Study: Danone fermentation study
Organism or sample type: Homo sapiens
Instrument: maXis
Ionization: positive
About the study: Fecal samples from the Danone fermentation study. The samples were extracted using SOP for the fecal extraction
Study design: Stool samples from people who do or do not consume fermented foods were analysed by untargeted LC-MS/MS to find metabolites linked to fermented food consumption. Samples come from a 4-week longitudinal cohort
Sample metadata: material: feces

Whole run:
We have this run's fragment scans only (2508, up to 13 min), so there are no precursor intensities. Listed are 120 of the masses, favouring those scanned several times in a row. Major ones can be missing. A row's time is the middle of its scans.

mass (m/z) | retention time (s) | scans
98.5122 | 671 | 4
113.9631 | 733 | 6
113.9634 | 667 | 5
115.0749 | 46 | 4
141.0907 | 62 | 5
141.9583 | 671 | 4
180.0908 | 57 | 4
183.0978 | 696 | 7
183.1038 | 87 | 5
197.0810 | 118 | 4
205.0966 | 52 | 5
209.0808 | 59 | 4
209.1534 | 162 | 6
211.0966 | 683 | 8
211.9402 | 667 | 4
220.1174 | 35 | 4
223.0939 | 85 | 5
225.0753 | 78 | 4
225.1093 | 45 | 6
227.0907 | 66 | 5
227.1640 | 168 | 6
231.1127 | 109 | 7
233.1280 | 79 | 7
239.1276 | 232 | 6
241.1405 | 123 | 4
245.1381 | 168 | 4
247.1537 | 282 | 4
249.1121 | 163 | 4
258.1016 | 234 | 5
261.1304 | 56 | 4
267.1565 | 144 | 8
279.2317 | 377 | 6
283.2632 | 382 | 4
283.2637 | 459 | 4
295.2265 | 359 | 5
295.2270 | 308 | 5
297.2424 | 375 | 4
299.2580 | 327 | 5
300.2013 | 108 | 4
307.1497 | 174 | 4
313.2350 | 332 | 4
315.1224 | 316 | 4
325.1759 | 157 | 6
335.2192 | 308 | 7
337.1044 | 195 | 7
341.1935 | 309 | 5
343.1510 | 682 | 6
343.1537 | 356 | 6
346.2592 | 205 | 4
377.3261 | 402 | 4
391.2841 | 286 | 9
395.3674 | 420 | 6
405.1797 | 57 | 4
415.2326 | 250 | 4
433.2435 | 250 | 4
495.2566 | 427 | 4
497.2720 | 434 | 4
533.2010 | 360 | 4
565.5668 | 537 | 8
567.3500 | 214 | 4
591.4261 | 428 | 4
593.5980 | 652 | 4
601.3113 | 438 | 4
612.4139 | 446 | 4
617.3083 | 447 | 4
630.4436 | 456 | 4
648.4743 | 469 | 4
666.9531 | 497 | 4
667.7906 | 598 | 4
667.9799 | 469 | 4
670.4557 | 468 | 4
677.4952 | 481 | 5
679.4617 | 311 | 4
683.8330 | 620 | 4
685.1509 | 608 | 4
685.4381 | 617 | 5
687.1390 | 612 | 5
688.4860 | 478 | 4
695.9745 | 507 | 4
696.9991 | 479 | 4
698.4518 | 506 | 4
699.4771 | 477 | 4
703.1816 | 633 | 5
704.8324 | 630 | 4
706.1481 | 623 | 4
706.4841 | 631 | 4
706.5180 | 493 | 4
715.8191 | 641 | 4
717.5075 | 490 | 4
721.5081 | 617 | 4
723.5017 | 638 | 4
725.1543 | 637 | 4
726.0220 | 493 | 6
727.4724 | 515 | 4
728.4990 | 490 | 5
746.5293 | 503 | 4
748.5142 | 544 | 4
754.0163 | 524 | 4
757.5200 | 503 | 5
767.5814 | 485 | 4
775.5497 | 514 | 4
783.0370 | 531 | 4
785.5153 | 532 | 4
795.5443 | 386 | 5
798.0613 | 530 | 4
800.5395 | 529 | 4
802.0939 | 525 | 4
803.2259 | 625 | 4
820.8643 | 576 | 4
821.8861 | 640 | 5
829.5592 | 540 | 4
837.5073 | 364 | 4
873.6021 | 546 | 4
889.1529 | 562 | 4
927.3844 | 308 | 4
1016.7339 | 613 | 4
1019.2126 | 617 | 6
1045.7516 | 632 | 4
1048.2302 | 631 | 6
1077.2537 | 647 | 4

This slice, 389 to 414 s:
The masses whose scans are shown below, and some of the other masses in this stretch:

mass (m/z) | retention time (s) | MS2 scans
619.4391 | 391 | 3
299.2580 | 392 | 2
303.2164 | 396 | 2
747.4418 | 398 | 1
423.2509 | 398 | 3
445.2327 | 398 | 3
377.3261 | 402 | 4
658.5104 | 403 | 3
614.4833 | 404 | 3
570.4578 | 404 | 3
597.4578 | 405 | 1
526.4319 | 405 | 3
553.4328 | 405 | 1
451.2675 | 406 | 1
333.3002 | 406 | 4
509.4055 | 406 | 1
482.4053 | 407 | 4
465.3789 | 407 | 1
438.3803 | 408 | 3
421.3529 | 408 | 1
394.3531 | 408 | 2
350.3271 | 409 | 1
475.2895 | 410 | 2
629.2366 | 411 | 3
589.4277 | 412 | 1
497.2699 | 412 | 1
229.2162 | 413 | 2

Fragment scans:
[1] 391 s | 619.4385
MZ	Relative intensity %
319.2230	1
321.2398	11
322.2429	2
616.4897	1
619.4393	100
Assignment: Ion C31H64NaO10+, likely [M+Na]+ of C31H64O10; structure open. This ion alone may not settle the call. Confidence 0.89.

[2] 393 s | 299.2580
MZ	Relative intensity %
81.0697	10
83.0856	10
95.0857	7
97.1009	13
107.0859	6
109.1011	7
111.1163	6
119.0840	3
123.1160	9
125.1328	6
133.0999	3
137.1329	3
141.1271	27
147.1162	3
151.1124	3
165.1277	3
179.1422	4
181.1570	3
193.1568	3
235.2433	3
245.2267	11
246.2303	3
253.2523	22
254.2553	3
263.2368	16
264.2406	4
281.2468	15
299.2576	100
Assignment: Ion formula C18H35O3+; adduct and structure open. Confidence 1.00.
Fragment ions:
  81.0697: C6H9+
  83.0856: C6H11+
  95.0857: C7H11+
  97.1009: C7H13+
  107.0859: C8H11+
  109.1011: C8H13+
  111.1163: C8H15+
  123.1160: C9H15+
  125.1328: C9H17+
  137.1329: C10H17+
  141.1271: C9H17O+
  147.1162: C11H15+
  151.1124: C10H15O+
  245.2267: C18H29+ (3 H2O lost)
  253.2523: C17H33O+ (CH2O2 lost)
  263.2368: C18H31O+ (2 H2O lost)
  281.2468: C18H33O2+ (H2O lost)
  299.2576: precursor

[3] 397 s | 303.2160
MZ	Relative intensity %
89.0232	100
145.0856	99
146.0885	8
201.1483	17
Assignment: Likely dibutyl 2-butoxybutanedioate, CCCCOC(=O)CC(OCCCC)C(=O)OCCCC (C16H30O5, [M+H]+). Confidence 0.72.
Structure candidates for C16H30O5 [M+H]+, most likely first:
  dibutyl 2-butoxybutanedioate, CCCCOC(=O)CC(OCCCC)C(=O)OCCCC (0.72)
  bis(2-methylpropyl) 2-(2-methylpropoxy)butanedioate, CC(C)COC(=O)CC(OCC(C)C)C(=O)OCC(C)C (0.03)
  something else (0.25)
Fragment ions:
  89.0232: C3H5O3+
  145.0856: C7H13O3+
  201.1483: C11H21O3+

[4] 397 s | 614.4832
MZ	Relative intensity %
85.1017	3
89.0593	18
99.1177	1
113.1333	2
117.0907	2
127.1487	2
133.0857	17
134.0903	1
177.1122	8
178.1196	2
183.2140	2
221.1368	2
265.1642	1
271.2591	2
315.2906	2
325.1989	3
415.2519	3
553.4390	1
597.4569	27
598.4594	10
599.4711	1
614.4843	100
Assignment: [M+NH4]+ of C31H64O10; a weak lead is CCCCCCCCCCCCCOCCOCCOCCOCCOCCOCCOCCOCCOCCO or something close to it. Confidence 0.51.
Structure candidates for C31H64O10 [M+NH4]+, most likely first:
  CCCCCCCCCCCCCOCCOCCOCCOCCOCCOCCOCCOCCOCCO (0.37)
  CC(C)CCCCCCCCCCOCCOCCOCCOCCOCCOCCOCCOCCOCCO (0.06)
  CCCCCCCCCCC(C)COCCOCCOCCOCCOCCOCCOCCOCCOCCO (0.04)
  something else (0.53)
Fragment ions:
  85.1017: C6H13+
  89.0593: C4H9O2+
  117.0907: C6H13O2+
  127.1487: C9H19+
  133.0857: C6H13O3+
  177.1122: C8H17O4+
  265.1642: C12H25O6+
  325.1989: C18H29O5+
  415.2519: C18H39O10+
  597.4569: C31H65O10+ (NH3 lost)
  614.4843: precursor

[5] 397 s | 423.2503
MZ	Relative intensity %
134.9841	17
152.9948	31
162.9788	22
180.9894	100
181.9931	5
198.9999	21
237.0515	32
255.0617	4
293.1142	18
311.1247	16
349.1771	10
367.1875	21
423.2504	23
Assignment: Likely dibutyl 2-dibutoxyphosphorylbutanedioate, CCCCOC(=O)CC(C(=O)OCCCC)P(=O)(OCCCC)OCCCC (C20H39O7P, [M+H]+). Confidence 0.76.
Structure candidates for C20H39O7P [M+H]+, most likely first:
  dibutyl 2-dibutoxyphosphorylbutanedioate, CCCCOC(=O)CC(C(=O)OCCCC)P(=O)(OCCCC)OCCCC (0.76)
  something else (0.24)
Fragment ions:
  134.9841: C3H4O4P+
  152.9948: C3H6O5P+
  162.9788: C4H4O5P+
  180.9894: C4H6O6P+
  198.9999: C4H8O7P+
  237.0515: C8H14O6P+
  255.0617: C8H16O7P+
  293.1142: C12H22O6P+
  311.1247: C12H24O7P+
  349.1771: C16H30O6P+ (C4H10O lost)
  367.1875: C16H32O7P+ (C4H8 lost)
  423.2504: precursor

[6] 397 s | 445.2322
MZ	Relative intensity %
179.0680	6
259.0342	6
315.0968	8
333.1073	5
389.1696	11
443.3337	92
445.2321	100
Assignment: Appears at about the same time as scan 5, and together they fit one molecule, C20H39O7P, as [M+H]+ there and [M+Na]+ here. That would make the ion C20H39NaO7P+.

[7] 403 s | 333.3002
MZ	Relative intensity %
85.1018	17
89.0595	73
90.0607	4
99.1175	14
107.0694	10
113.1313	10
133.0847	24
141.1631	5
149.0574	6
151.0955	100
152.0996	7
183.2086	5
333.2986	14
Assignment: Ion C19H41O4+, likely [M+H]+ of C19H40O4; structure open. This scan alone may not settle the call. Confidence 0.84.
Structure candidates for C19H40O4 [M+H]+, most likely first:
  2-[2-(2-tridecoxyethoxy)ethoxy]ethanol, CCCCCCCCCCCCCOCCOCCOCCO (0.41)
  2-[2-[2-(11-methyldodecoxy)ethoxy]ethoxy]ethanol, CC(C)CCCCCCCCCCOCCOCCOCCO (0.04)
  something else (0.55)
Fragment ions:
  85.1018: C6H13+
  99.1175: C7H15+
  107.0694: C4H11O3+
  113.1313: C8H17+
  141.1631: C10H21+
  151.0955: C6H15O4+
  333.2986: precursor

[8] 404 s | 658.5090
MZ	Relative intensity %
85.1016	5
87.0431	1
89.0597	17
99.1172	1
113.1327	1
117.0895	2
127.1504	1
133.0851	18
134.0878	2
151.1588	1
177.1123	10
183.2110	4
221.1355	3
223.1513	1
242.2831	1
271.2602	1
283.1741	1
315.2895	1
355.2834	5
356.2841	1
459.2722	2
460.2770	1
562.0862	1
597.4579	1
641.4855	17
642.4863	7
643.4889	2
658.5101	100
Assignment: [M+NH4]+ of C33H68O11; a weak lead is C13-Alcohol-10-ethoxylate, CCCCCCCCCCCCCOCCOCCOCCOCCOCCOCCOCCOCCOCCOCCO or something close to it. Confidence 0.52. Class: Organooxygen compounds.
Structure candidates for C33H68O11 [M+NH4]+, most likely first:
  C13-Alcohol-10-ethoxylate, CCCCCCCCCCCCCOCCOCCOCCOCCOCCOCCOCCOCCOCCOCCO (0.40)
  CC(C)CCCCCCCCCCOCCOCCOCCOCCOCCOCCOCCOCCOCCOCCO (0.07)
  something else (0.53)
Fragment ions:
  85.1016: C6H13+
  87.0431: C4H7O2+
  89.0597: C4H9O2+
  99.1172: C7H15+
  113.1327: C8H17+
  133.0851: C6H13O3+
  177.1123: C8H17O4+
  183.2110: C13H27+
  242.2831: C16H36N+
  283.1741: C12H27O7+
  315.2895: C19H39O3+
  355.2834: C21H39O4+
  597.4579: C31H65O10+ (C2H7NO lost)
  658.5101: precursor

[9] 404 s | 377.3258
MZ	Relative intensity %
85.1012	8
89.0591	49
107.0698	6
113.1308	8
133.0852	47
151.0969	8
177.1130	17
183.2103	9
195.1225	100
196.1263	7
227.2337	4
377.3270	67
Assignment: Ion C21H45O5+, likely [M+H]+ of C21H44O5; structure open. Confidence 0.98.
Structure candidates for C21H44O5 [M+H]+, most likely first:
  2-[2-[2-(2-tridecoxyethoxy)ethoxy]ethoxy]ethanol, CCCCCCCCCCCCCOCCOCCOCCOCCO (0.43)
  2-[2-[2-[2-(11-methyldodecoxy)ethoxy]ethoxy]ethoxy]ethanol, CC(C)CCCCCCCCCCOCCOCCOCCOCCO (0.05)
  something else (0.52)
Fragment ions:
  85.1012: C6H13+
  107.0698: C4H11O3+
  151.0969: C6H15O4+
  183.2103: C13H27+
  195.1225: C8H19O5+
  377.3270: precursor

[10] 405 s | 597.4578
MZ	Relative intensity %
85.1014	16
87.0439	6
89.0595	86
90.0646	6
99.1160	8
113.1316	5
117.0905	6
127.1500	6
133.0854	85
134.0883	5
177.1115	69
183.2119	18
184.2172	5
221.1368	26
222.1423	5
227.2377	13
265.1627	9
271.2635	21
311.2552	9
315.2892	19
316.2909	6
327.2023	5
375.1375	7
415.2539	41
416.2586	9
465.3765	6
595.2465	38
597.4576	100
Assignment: Elutes with scan 4, and together they fit one molecule, C31H64O10, as [M+NH4]+ there and [M+H]+ here. So this ion is probably C31H65O10+.
Structure candidates for C31H64O10 [M+H]+, most likely first:
  CCCCCCCCCCCCCOCCOCCOCCOCCOCCOCCOCCOCCOCCO (0.35)
  CCCCCCCCCCC(C)COCCOCCOCCOCCOCCOCCOCCOCCOCCO (0.04)
  CC(C)CCCCCCCCCCOCCOCCOCCOCCOCCOCCOCCOCCOCCO (0.04)
  CCCCCCCC(CCCCC)OCCOCCOCCOCCOCCOCCOCCOCCOCCO (0.03)
  something else (0.54)
Fragment ions:
  85.1014: C6H13+
  87.0439: C4H7O2+
  89.0595: C4H9O2+
  99.1160: C7H15+
  113.1316: C8H17+
  117.0905: C6H13O2+
  133.0854: C6H13O3+
  177.1115: C8H17O4+
  271.2635: C17H35O2+
  315.2892: C19H39O3+
  415.2539: C18H39O10+
  465.3765: C25H53O7+
  597.4576: precursor

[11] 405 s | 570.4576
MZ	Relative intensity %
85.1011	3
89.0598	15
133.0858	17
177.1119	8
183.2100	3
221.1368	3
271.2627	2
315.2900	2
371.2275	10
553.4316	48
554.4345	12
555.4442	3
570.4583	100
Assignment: Ion C29H64NO9+, likely [M+NH4]+ of C29H60O9; structure open. Confidence 0.97.
Structure candidates for C29H60O9 [M+NH4]+, most likely first:
  CCCCCCCCCCCCCOCCOCCOCCOCCOCCOCCOCCOCCO (0.33)
  CC(C)CCCCCCCCCCOCCOCCOCCOCCOCCOCCOCCOCCO (0.07)
  something else (0.60)
Fragment ions:
  85.1011: C6H13+
  89.0598: C4H9O2+
  133.0858: C6H13O3+
  177.1119: C8H17O4+
  183.2100: C13H27+
  271.2627: C17H35O2+
  371.2275: C16H35O9+
  553.4316: C29H61O9+ (NH3 lost)
  570.4583: precursor

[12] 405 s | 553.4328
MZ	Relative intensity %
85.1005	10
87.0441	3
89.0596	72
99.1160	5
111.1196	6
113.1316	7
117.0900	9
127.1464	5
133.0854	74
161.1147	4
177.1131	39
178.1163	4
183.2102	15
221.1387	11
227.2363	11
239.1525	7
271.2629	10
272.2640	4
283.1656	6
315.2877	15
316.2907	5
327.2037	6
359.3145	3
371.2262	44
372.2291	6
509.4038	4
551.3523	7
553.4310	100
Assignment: Comes out with scan 11, and the two masses fit one molecule, C29H60O9, as [M+NH4]+ there and [M+H]+ here. So this ion is probably C29H61O9+.
Structure candidates for C29H60O9 [M+H]+, most likely first:
  CCCCCCCCCCCCCOCCOCCOCCOCCOCCOCCOCCOCCO (0.36)
  CC(C)CCCCCCCCCCOCCOCCOCCOCCOCCOCCOCCOCCO (0.05)
  something else (0.59)
Fragment ions:
  85.1005: C6H13+
  87.0441: C4H7O2+
  89.0596: C4H9O2+
  99.1160: C7H15+
  113.1316: C8H17+
  117.0900: C6H13O2+
  133.0854: C6H13O3+
  183.2102: C13H27+
  221.1387: C10H21O5+
  227.2363: C15H31O+
  271.2629: C17H35O2+
  315.2877: C19H39O3+
  359.3145: C21H43O4+
  371.2262: C16H35O9+
  509.4038: C27H57O8+ (C2H4O lost)
  553.4310: precursor

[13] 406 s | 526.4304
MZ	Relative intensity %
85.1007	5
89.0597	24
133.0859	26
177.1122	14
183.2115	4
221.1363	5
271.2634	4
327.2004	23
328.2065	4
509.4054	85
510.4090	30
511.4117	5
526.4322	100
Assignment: Ion C27H60NO8+, likely [M+NH4]+ of C27H56O8; structure open. Confidence 0.92.
Structure candidates for C27H56O8 [M+NH4]+, most likely first:
  CCCCCCCCCCCCCOCCOCCOCCOCCOCCOCCOCCO (0.23)
  CC(C)CCCCCCCCCCOCCOCCOCCOCCOCCOCCOCCO (0.16)
  something else (0.61)
Fragment ions:
  85.1007: C6H13+
  271.2634: C17H35O2+
  327.2004: C14H31O8+
  509.4054: C27H57O8+ (NH3 lost)
  526.4322: precursor

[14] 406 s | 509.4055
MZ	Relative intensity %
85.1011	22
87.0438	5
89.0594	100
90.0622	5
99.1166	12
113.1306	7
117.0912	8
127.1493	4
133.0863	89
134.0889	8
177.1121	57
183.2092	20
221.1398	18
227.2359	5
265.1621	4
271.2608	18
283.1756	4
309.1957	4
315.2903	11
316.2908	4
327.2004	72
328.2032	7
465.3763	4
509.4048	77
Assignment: Appears at about the same time as scan 13, and together they fit one molecule, C27H56O8, as [M+NH4]+ there and [M+H]+ here. That would make the ion C27H57O8+.
Structure candidates for C27H56O8 [M+H]+, most likely first:
  CCCCCCCCCCCCCOCCOCCOCCOCCOCCOCCOCCO (0.27)
  CC(C)CCCCCCCCCCOCCOCCOCCOCCOCCOCCOCCO (0.11)
  something else (0.62)
Fragment ions:
  85.1011: C6H13+
  87.0438: C4H7O2+
  99.1166: C7H15+
  117.0912: C6H13O2+
  227.2359: C15H31O+
  283.1756: C12H27O7+
  327.2004: C14H31O8+
  465.3763: C25H53O7+ (C2H4O lost)
  509.4048: precursor

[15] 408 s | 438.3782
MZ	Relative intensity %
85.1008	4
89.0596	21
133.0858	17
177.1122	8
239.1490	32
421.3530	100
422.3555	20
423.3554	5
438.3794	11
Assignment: Ion C23H52NO6+, likely [M+NH4]+ of C23H48O6; structure open. Confidence 0.97.
Structure candidates for C23H48O6 [M+NH4]+, most likely first:
  2-[2-[2-[2-(2-tridecoxyethoxy)ethoxy]ethoxy]ethoxy]ethanol, CCCCCCCCCCCCCOCCOCCOCCOCCOCCO (0.37)
  CCCCCCCCCCC(C)COCCOCCOCCOCCOCCO (in silico) (0.03)
  something else (0.60)
Fragment ions:
  85.1008: C6H13+
  239.1490: C10H23O6+
  421.3530: C23H49O6+ (NH3 lost)
  438.3794: precursor

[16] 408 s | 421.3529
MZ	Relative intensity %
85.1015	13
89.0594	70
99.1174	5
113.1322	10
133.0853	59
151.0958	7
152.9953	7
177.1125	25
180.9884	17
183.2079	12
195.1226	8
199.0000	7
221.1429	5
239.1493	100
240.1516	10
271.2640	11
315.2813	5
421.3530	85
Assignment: Appears at about the same time as scan 15, and the two masses fit one molecule, C23H48O6, as [M+NH4]+ there and [M+H]+ here. That would make the ion C23H49O6+.
Fragment ions:
  85.1015: C6H13+
  99.1174: C7H15+
  113.1322: C8H17+
  151.0958: C6H15O4+
  195.1226: C8H19O5+
  239.1493: C10H23O6+
  421.3530: precursor

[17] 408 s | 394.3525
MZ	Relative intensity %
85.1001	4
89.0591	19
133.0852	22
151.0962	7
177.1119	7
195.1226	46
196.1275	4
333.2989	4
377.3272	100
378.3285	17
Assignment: Ion C21H48NO5+, likely [M+NH4]+ of C21H44O5; structure open.

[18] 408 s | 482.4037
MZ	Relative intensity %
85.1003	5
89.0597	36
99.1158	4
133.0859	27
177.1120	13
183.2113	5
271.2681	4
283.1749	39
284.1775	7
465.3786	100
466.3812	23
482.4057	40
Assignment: Ion C25H56NO7+, likely [M+NH4]+ of C25H52O7; structure open. Confidence 0.90.
Structure candidates for C25H52O7 [M+NH4]+, most likely first:
  CCCCCCCCCCCCCOCCOCCOCCOCCOCCOCCO (0.33)
  CC(C)CCCCCCCCCCOCCOCCOCCOCCOCCOCCO (0.15)
  something else (0.52)
Fragment ions:
  85.1003: C6H13+
  99.1158: C7H15+
  183.2113: C13H27+
  283.1749: C12H27O7+
  465.3786: C25H53O7+ (NH3 lost)
  482.4057: precursor

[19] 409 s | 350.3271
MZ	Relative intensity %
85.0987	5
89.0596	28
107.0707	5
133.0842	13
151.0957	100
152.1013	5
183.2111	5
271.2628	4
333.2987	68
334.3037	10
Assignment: Appears at about the same time as scan 7, and together they fit one molecule, C19H40O4, as [M+H]+ there and [M+NH4]+ here. That would make the ion C19H44NO4+.
Structure candidates for C19H40O4 [M+NH4]+, most likely first:
  2-[2-(2-tridecoxyethoxy)ethoxy]ethanol, CCCCCCCCCCCCCOCCOCCOCCO (0.50)
  something else (0.50)
Fragment ions:
  107.0707: C4H11O3+
  151.0957: C6H15O4+
  183.2111: C13H27+
  271.2628: C17H35O2+
  333.2987: C19H41O4+ (NH3 lost)

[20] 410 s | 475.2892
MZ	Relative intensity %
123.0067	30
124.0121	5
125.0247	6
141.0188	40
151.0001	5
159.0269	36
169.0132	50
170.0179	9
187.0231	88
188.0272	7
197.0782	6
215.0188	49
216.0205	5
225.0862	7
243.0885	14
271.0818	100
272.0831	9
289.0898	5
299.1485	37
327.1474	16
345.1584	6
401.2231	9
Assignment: Ion C24H43O9+, likely [M+H]+ of C24H42O9; structure open. Confidence 0.89. Class: Carboxylic acids and derivatives. This scan alone may not settle the call.
Fragment ions:
  141.0188: C6H5O4+
  169.0132: C7H5O5+
  187.0231: C7H7O6+
  215.0188: C8H7O7+
  299.1485: C15H23O6+

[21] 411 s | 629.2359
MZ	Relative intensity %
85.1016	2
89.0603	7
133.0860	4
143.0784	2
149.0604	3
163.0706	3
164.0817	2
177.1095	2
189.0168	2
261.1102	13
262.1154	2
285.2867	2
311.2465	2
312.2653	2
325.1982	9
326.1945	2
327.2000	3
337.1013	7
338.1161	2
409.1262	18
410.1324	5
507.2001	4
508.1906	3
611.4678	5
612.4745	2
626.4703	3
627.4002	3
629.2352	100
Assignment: By mass alone: 133.0860 C6H13O3+, 85.1016 C6H13+. Possible markers: 133.0860 (polyethylene glycol unit).

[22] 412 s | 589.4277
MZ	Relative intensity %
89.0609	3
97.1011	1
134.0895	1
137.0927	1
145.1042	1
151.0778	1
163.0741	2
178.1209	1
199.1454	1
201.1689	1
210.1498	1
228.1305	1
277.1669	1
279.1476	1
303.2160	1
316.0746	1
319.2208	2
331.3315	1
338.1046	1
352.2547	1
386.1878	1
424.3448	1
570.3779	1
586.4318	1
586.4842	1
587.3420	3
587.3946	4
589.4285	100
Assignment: By mass alone: 97.1011 C7H13+.

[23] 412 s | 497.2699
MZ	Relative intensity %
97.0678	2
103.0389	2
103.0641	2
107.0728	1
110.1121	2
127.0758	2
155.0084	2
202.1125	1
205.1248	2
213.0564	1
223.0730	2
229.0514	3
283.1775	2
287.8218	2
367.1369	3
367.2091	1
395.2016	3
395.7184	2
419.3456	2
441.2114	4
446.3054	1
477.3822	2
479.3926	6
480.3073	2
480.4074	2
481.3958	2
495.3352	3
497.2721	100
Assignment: Comes out with scan 20, and together they fit one molecule, C24H42O9, as [M+H]+ there and [M+Na]+ here. From this scan alone: By mass alone: 127.0758 C7H11O2+, 103.0389 C4H7O3+.

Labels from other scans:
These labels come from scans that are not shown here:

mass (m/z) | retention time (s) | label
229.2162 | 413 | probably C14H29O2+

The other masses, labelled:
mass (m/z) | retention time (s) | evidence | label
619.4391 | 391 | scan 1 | probably C31H64O10 [M+Na]+
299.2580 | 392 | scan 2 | C18H35O3+
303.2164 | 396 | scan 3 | likely dibutyl 2-butoxybutanedioate, C16H30O5 [M+H]+, usually a lab contaminant
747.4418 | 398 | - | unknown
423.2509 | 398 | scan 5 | likely dibutyl 2-dibutoxyphosphorylbutanedioate, C20H39O7P [M+H]+, usually a lab contaminant
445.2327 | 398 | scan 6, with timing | probably [M+Na]+ of the molecule that gives 423.2509 (likely dibutyl 2-dibutoxyphosphorylbutanedioate), usually a lab contaminant
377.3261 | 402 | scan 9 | probably C21H44O5 [M+H]+, in a PEG-type series, so probably a contaminant
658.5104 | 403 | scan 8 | tentatively C13-Alcohol-10-ethoxylate or an isomer, C33H68O11 [M+NH4]+, usually a lab contaminant
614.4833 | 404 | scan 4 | tentatively CCCCCCCCCCCCCOCCOCCOCCOCCOCCOCCOCCOCCOCCO or an isomer, C31H64O10 [M+NH4]+, usually a lab contaminant
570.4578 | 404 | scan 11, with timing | probably [M+NH4]+ of the molecule that gives 553.4328 (C29H60O9), in a PEG-type series, so probably a contaminant
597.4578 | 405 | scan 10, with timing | probably [M+H]+ of the molecule that gives 614.4833 (tentatively CCCCCCCCCCCCCOCCOCCOCCOCCOCCOCCOCCOCCOCCO or an isomer), usually a lab contaminant
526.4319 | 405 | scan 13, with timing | probably [M+NH4]+ of the molecule that gives 509.4055 (C27H56O8), in a PEG-type series, so probably a contaminant
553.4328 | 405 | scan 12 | probably C29H60O9 [M+H]+, in a PEG-type series, so probably a contaminant
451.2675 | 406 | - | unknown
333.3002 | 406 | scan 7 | probably C19H40O4 [M+H]+, in a PEG-type series, so probably a contaminant
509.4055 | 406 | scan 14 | probably C27H56O8 [M+H]+, in a PEG-type series, so probably a contaminant
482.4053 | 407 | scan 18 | probably C25H52O7 [M+NH4]+, in a PEG-type series, so probably a contaminant
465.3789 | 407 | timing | probably [M+H]+ of the molecule that gives 482.4053 (C25H52O7), in a PEG-type series, so probably a contaminant
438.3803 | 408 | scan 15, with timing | probably [M+NH4]+ of the molecule that gives 421.3529 (C23H48O6), in a PEG-type series, so probably a contaminant
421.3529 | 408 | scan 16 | probably C23H48O6 [M+H]+, in a PEG-type series, so probably a contaminant
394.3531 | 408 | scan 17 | probably C21H44O5 [M+NH4]+, in a PEG-type series, so probably a contaminant
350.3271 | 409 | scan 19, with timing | probably [M+NH4]+ of the molecule that gives 333.3002 (C19H40O4), in a PEG-type series, so probably a contaminant
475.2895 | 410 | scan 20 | probably C24H42O9 [M+H]+
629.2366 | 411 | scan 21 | unknown
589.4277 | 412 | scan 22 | unknown
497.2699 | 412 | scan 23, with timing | probably [M+Na]+ of the molecule that gives 475.2895 (C24H42O9)

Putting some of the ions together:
- At 398 s, 2 masses probably come from one molecule, likely dibutyl 2-dibutoxyphosphorylbutanedioate (C20H39O7P), usually a lab contaminant: 423.2509 [M+H]+ and 445.2327 [M+Na]+.
- At 404 s, 2 masses probably come from one molecule, tentatively CCCCCCCCCCCCCOCCOCCOCCOCCOCCOCCOCCOCCOCCO or an isomer (C31H64O10), usually a lab contaminant: 614.4833 [M+NH4]+ and 597.4578 [M+H]+.
- At 405 s, 2 masses probably come from one molecule, C29H60O9, in a PEG-type series, so probably a contaminant: 553.4328 [M+H]+ and 570.4578 [M+NH4]+.
- At 406 s, 2 masses probably come from one molecule, C19H40O4, in a PEG-type series, so probably a contaminant: 333.3002 [M+H]+ and 350.3271 [M+NH4]+.
- At 406 s, 2 masses probably come from one molecule, C27H56O8, in a PEG-type series, so probably a contaminant: 509.4055 [M+H]+ and 526.4319 [M+NH4]+.
- At 407 s, 2 masses probably come from one molecule, C25H52O7, in a PEG-type series, so probably a contaminant: 482.4053 [M+NH4]+ and 465.3789 [M+H]+.
- At 408 s, 2 masses probably come from one molecule, C23H48O6, in a PEG-type series, so probably a contaminant: 421.3529 [M+H]+ and 438.3803 [M+NH4]+.
- At 410 s, 2 masses probably come from one molecule, C24H42O9: 475.2895 [M+H]+ and 497.2699 [M+Na]+.